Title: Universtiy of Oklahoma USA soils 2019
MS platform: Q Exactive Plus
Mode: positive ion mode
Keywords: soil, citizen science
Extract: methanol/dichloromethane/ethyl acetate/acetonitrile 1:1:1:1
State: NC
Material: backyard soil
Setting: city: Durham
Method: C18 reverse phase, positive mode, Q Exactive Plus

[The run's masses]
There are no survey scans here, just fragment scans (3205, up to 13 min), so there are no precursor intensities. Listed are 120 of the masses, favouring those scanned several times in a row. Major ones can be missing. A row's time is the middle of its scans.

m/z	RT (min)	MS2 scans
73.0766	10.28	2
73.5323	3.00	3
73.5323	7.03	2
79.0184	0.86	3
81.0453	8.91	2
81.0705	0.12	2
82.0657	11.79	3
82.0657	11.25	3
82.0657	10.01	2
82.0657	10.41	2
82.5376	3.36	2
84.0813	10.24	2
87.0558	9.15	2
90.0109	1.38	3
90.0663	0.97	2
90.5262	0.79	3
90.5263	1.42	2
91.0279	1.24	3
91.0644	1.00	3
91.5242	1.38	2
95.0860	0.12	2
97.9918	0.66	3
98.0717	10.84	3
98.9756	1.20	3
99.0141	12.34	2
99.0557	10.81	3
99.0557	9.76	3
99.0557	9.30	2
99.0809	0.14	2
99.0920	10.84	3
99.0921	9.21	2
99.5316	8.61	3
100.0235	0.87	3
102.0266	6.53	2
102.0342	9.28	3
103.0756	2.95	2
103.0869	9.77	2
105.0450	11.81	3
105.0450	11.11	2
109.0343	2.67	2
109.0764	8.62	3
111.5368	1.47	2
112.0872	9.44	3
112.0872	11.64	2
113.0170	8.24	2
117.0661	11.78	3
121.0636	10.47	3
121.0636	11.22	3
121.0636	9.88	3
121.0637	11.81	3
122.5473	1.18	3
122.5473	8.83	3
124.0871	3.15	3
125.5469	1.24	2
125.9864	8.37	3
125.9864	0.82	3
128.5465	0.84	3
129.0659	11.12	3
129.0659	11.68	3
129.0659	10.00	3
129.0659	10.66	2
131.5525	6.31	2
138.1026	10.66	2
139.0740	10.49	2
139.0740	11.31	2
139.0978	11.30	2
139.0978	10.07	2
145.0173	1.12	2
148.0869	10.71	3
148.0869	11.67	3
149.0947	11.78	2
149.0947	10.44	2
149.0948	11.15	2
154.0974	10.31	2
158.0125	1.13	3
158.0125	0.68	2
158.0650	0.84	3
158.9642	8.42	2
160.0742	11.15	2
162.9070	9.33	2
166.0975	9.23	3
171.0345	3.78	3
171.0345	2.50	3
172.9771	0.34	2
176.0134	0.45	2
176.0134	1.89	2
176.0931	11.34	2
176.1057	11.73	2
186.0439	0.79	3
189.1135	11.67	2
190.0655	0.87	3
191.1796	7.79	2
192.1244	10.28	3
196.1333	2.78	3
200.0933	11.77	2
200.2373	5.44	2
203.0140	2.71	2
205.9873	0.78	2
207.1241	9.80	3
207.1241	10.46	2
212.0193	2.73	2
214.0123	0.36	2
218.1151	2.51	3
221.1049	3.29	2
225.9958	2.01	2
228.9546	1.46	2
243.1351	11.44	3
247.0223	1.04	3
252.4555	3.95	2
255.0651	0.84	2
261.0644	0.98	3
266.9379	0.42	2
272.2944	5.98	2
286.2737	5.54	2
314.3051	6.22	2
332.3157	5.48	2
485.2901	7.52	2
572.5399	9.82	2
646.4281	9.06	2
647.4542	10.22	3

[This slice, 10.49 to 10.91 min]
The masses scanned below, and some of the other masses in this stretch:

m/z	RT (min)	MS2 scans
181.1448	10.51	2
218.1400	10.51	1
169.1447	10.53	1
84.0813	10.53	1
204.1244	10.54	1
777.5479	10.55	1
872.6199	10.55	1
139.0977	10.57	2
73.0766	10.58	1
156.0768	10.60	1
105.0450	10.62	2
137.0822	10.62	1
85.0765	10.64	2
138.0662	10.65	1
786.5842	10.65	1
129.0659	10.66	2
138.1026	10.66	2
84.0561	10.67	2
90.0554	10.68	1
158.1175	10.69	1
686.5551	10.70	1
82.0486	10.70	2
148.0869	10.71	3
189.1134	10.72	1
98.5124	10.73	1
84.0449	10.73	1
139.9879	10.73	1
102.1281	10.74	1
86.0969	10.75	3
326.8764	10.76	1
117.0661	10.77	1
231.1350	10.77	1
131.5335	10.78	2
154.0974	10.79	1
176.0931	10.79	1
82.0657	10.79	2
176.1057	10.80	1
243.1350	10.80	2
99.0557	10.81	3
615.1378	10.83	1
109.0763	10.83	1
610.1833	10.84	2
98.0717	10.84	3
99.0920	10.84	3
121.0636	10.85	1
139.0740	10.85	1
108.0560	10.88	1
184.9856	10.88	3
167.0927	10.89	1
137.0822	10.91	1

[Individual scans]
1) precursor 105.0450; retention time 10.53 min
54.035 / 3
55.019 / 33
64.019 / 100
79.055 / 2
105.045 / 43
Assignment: Best ion formula, uncertain: C6H5N2+. This scan alone may not settle the call. (p = 0.89).
Peak formulas, by exact mass:
64.019 C4H2N+
105.045 C6H5N2+ precursor

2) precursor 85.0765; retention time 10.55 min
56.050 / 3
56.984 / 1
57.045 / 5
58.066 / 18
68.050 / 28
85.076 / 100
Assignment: Ion C4H9N2+, likely [M+H]+ of C4H8N2; structure open. (p = 0.71).
Possible structures for C4H8N2 [M+H]+ (probability):
4-aminobutanenitrile, N#CCCCN: 0.11
2-methylpropane-1,3-diimine, CC(C=N)C=N: 0.04
other: 0.85
Peak formulas, by exact mass:
56.050 C3H6N+
57.045 C2H5N2+
58.066 C3H8N+
68.050 C4H6N+
85.076 C4H9N2+ precursor

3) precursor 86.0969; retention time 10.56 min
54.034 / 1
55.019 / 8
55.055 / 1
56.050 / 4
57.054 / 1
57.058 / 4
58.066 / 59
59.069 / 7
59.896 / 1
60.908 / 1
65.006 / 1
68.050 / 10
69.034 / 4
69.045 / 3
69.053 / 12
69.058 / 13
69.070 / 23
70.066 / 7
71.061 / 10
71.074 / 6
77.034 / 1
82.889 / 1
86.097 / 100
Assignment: Ion C5H12N+, likely [M+H]+ of C5H11N; structure open. (p = 0.77).
Possible structures for C5H11N [M+H]+ (probability):
pentan-3-imine, CCC(=N)CC: 0.06
pentan-2-imine, CCCC(C)=N: 0.04
other: 0.90
Peak formulas, by exact mass:
56.050 C3H6N+
58.066 C3H8N+
69.070 C5H9+
70.066 C4H8N+
86.097 C5H12N+ precursor

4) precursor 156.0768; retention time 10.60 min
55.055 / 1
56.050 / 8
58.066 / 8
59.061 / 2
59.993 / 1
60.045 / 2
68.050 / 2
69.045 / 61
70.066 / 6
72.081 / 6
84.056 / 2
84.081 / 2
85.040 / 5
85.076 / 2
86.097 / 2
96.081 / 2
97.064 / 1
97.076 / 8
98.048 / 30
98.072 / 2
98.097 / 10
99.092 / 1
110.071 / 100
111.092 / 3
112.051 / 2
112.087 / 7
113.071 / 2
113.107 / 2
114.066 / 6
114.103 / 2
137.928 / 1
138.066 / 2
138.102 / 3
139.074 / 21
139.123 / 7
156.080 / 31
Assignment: [M+H]+ of C6H9N3O2, probably histidine, NC(Cc1c[nH]cn1)C(=O)O. (p = 0.76).
Possible structures for C6H9N3O2 [M+H]+ (probability):
histidine, NC(Cc1c[nH]cn1)C(=O)O: 0.76
other: 0.24
Peak formulas, by exact mass:
56.050 C3H6N+
58.066 C3H8N+
69.045 C3H5N2+
70.066 C4H8N+
72.081 C4H10N+
85.040 C3H5N2O+
97.076 C5H9N2+
110.071 C5H8N3+ histidine immonium
112.087 C5H10N3+
114.066 C4H8N3O+
139.074 C6H9N3O+•

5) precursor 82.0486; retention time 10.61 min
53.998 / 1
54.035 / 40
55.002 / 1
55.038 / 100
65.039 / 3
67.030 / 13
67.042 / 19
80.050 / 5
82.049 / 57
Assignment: Precursor loses HCN to 55.038.

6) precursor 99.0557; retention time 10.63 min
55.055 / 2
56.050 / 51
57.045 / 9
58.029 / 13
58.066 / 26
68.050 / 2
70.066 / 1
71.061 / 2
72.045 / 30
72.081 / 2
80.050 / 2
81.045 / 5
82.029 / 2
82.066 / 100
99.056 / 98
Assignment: Ion C4H7N2O+, likely [M+H]+ of C4H6N2O; structure open.

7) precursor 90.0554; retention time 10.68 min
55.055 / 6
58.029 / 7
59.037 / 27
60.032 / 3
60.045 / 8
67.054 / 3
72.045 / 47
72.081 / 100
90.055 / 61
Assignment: Best ion formula, uncertain: C3H8NO2+.

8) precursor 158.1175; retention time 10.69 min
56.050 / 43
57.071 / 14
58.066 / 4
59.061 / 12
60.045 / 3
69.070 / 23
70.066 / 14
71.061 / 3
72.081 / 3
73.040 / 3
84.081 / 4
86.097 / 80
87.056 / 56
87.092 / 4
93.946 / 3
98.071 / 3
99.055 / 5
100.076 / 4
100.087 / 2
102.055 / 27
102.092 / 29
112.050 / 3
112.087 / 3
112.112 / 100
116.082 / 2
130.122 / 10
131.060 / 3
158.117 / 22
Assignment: Ion C8H16NO2+, likely [M+H]+ of C8H15NO2; structure open. (p = 0.86).
Possible structures for C8H15NO2 [M+H]+ (probability):
2-(ethenylamino)-4-methylpentanoic acid, C=CNC(CC(C)C)C(=O)O: 0.13
2-methyl-4-(2-methylpropyl)-1,3-oxazolidin-5-one, CC(C)CC1NC(C)OC1=O: 0.04
other: 0.83
Peak formulas, by exact mass:
56.050 C3H6N+
57.071 C4H9+
58.066 C3H8N+
69.070 C5H9+
70.066 C4H8N+
86.097 C5H12N+
100.076 C5H10NO+
102.055 C4H8NO2+
102.092 C5H12NO+
112.112 C7H14N+
130.122 C7H16NO+
158.117 C8H16NO2+ precursor

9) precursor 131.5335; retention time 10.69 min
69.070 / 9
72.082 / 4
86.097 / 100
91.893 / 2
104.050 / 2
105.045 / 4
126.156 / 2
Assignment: Unknown.

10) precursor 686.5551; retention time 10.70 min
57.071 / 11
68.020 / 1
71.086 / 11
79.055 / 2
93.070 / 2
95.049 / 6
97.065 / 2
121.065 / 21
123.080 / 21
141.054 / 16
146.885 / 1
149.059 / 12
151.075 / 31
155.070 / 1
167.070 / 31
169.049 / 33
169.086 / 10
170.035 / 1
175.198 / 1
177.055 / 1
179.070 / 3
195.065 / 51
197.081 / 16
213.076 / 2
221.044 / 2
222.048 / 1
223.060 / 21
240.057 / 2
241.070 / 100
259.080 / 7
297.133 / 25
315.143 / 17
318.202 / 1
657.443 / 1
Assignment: Best ion formula, uncertain: C39H76NO8+. (p = 0.51).
Peak formulas, by exact mass:
57.071 C4H9+
71.086 C5H11+
95.049 C6H7O+
121.065 C8H9O+
123.080 C8H11O+
141.054 C7H9O3+
149.059 C9H9O2+
151.075 C9H11O2+
167.070 C9H11O3+
169.049 C8H9O4+
169.086 C9H13O3+
195.065 C10H11O4+
197.081 C10H13O4+
223.060 C11H11O5+
241.070 C11H13O6+
297.133 C15H21O6+

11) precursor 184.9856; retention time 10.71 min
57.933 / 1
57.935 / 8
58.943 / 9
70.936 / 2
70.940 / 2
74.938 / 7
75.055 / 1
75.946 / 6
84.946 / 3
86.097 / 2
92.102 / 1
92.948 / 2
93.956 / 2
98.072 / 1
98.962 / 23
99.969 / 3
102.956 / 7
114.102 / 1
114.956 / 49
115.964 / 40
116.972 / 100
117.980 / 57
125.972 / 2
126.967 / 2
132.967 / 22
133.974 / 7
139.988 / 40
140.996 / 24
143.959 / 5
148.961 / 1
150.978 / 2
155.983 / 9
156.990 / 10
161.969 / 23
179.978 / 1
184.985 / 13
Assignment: Likely inorganic or metal-containing ion. (p = 0.80)

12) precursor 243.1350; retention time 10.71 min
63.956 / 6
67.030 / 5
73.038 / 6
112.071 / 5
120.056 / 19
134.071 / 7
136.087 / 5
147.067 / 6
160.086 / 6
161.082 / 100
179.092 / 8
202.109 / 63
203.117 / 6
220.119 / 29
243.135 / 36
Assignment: Tentative formulas, best first: C12H15N6+, score 0.53. If C12H15N6+: assigned ions: 202.109 C10H12N5+, 161.082 C8H9N4+, 160.086 C9H10N3+, 147.067 C7H7N4+, 136.087 C7H10N3+, 134.071 C7H8N3+, 120.056 C6H6N3+, 67.030 C3H3N2+.

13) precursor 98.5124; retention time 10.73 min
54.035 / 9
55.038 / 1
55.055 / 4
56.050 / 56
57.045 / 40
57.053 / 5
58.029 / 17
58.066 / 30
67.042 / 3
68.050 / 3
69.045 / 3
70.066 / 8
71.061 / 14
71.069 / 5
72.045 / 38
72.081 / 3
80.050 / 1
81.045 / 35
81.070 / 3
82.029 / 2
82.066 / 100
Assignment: No annotation.

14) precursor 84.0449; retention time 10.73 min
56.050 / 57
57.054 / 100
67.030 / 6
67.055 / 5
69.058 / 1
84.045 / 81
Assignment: Precursor loses CO to 56.050. Small ions: 56.050 C3H6N+.

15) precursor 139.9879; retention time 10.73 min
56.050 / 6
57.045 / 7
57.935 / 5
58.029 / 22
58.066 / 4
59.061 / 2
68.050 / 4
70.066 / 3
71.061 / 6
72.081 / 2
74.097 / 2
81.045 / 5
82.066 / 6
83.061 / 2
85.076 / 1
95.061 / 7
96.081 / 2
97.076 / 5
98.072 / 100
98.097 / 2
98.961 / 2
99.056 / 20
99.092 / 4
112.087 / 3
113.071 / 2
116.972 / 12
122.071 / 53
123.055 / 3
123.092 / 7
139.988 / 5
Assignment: Unassigned.

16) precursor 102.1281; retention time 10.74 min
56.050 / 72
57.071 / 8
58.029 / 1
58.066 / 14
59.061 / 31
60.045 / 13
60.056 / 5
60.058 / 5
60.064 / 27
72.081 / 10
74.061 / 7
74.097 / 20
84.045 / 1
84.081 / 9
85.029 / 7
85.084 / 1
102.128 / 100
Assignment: Ion formula C6H16N+; adduct and structure open.

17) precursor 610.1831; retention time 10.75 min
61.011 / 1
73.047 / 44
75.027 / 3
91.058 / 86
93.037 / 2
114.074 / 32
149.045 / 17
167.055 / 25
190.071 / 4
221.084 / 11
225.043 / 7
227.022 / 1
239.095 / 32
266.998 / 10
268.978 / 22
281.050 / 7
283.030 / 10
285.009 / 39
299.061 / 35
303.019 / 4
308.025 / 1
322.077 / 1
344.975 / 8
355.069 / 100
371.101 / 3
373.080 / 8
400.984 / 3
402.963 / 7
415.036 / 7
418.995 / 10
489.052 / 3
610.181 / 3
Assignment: Likely siloxane background ion. (p = 0.95)

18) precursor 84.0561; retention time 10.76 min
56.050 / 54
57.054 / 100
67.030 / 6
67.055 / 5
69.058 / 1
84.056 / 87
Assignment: Small ions: 67.055 C5H7+, 67.030 C3H3N2+, 56.050 C3H6N+.

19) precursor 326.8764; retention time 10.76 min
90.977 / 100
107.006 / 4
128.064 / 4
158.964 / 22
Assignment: Reads as salt cluster ion (C2H6O6Cl2Na4K+). (p = 0.94)

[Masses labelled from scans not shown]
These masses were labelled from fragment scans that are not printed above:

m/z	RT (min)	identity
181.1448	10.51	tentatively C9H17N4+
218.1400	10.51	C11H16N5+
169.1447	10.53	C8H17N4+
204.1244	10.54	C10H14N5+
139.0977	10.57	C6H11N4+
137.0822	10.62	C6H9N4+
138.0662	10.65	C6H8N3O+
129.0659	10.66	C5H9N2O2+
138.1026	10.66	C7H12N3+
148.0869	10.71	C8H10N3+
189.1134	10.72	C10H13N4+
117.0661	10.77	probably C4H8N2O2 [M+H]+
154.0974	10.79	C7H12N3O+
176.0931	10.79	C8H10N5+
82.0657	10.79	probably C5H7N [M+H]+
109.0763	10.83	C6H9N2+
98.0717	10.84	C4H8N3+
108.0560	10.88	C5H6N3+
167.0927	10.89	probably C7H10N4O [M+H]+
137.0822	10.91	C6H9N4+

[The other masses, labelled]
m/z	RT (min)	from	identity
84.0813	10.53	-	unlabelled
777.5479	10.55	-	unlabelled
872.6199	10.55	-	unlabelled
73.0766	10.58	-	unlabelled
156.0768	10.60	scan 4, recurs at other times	likely histidine, C6H9N3O2 [M+H]+ (perhaps background, or a peak's tail)
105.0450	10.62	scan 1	tentatively C6H5N2+
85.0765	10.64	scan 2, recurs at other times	probably C4H8N2 [M+H]+ (perhaps background, or a peak's tail)
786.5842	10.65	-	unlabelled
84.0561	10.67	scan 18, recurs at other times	unlabelled (perhaps background, or a peak's tail)
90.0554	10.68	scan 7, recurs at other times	tentatively C3H8NO2+ (perhaps background, or a peak's tail)
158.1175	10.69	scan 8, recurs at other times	probably C8H15NO2 [M+H]+ (perhaps background, or a peak's tail)
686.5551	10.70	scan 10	tentatively C39H76NO8+
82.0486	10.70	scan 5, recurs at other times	unlabelled (perhaps background, or a peak's tail)
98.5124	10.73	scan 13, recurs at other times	unlabelled (perhaps background, or a peak's tail)
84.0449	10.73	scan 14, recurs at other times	unlabelled (perhaps background, or a peak's tail)
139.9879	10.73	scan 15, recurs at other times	unlabelled (perhaps background, or a peak's tail)
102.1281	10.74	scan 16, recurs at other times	probably C6H16N+ (perhaps background, or a peak's tail)
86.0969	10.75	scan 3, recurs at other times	probably C5H11N [M+H]+ (perhaps background, or a peak's tail)
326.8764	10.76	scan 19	probably a salt cluster ion
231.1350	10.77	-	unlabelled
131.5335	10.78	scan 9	unlabelled
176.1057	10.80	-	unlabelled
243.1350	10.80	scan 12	unlabelled
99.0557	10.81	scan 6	probably C4H6N2O [M+H]+
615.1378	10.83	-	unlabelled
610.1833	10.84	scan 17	probably a siloxane background ion
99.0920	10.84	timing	probably [M+NH4]+ of the molecule that gives 82.0657 (C5H7N)
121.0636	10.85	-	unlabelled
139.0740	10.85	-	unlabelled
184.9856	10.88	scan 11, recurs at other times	probably an inorganic or metal-containing ion (perhaps background, or a peak's tail)

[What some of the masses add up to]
- At 10.79 min, 2 masses probably come from one molecule, C5H7N: 82.0657 [M+H]+ and 99.0920 [M+NH4]+.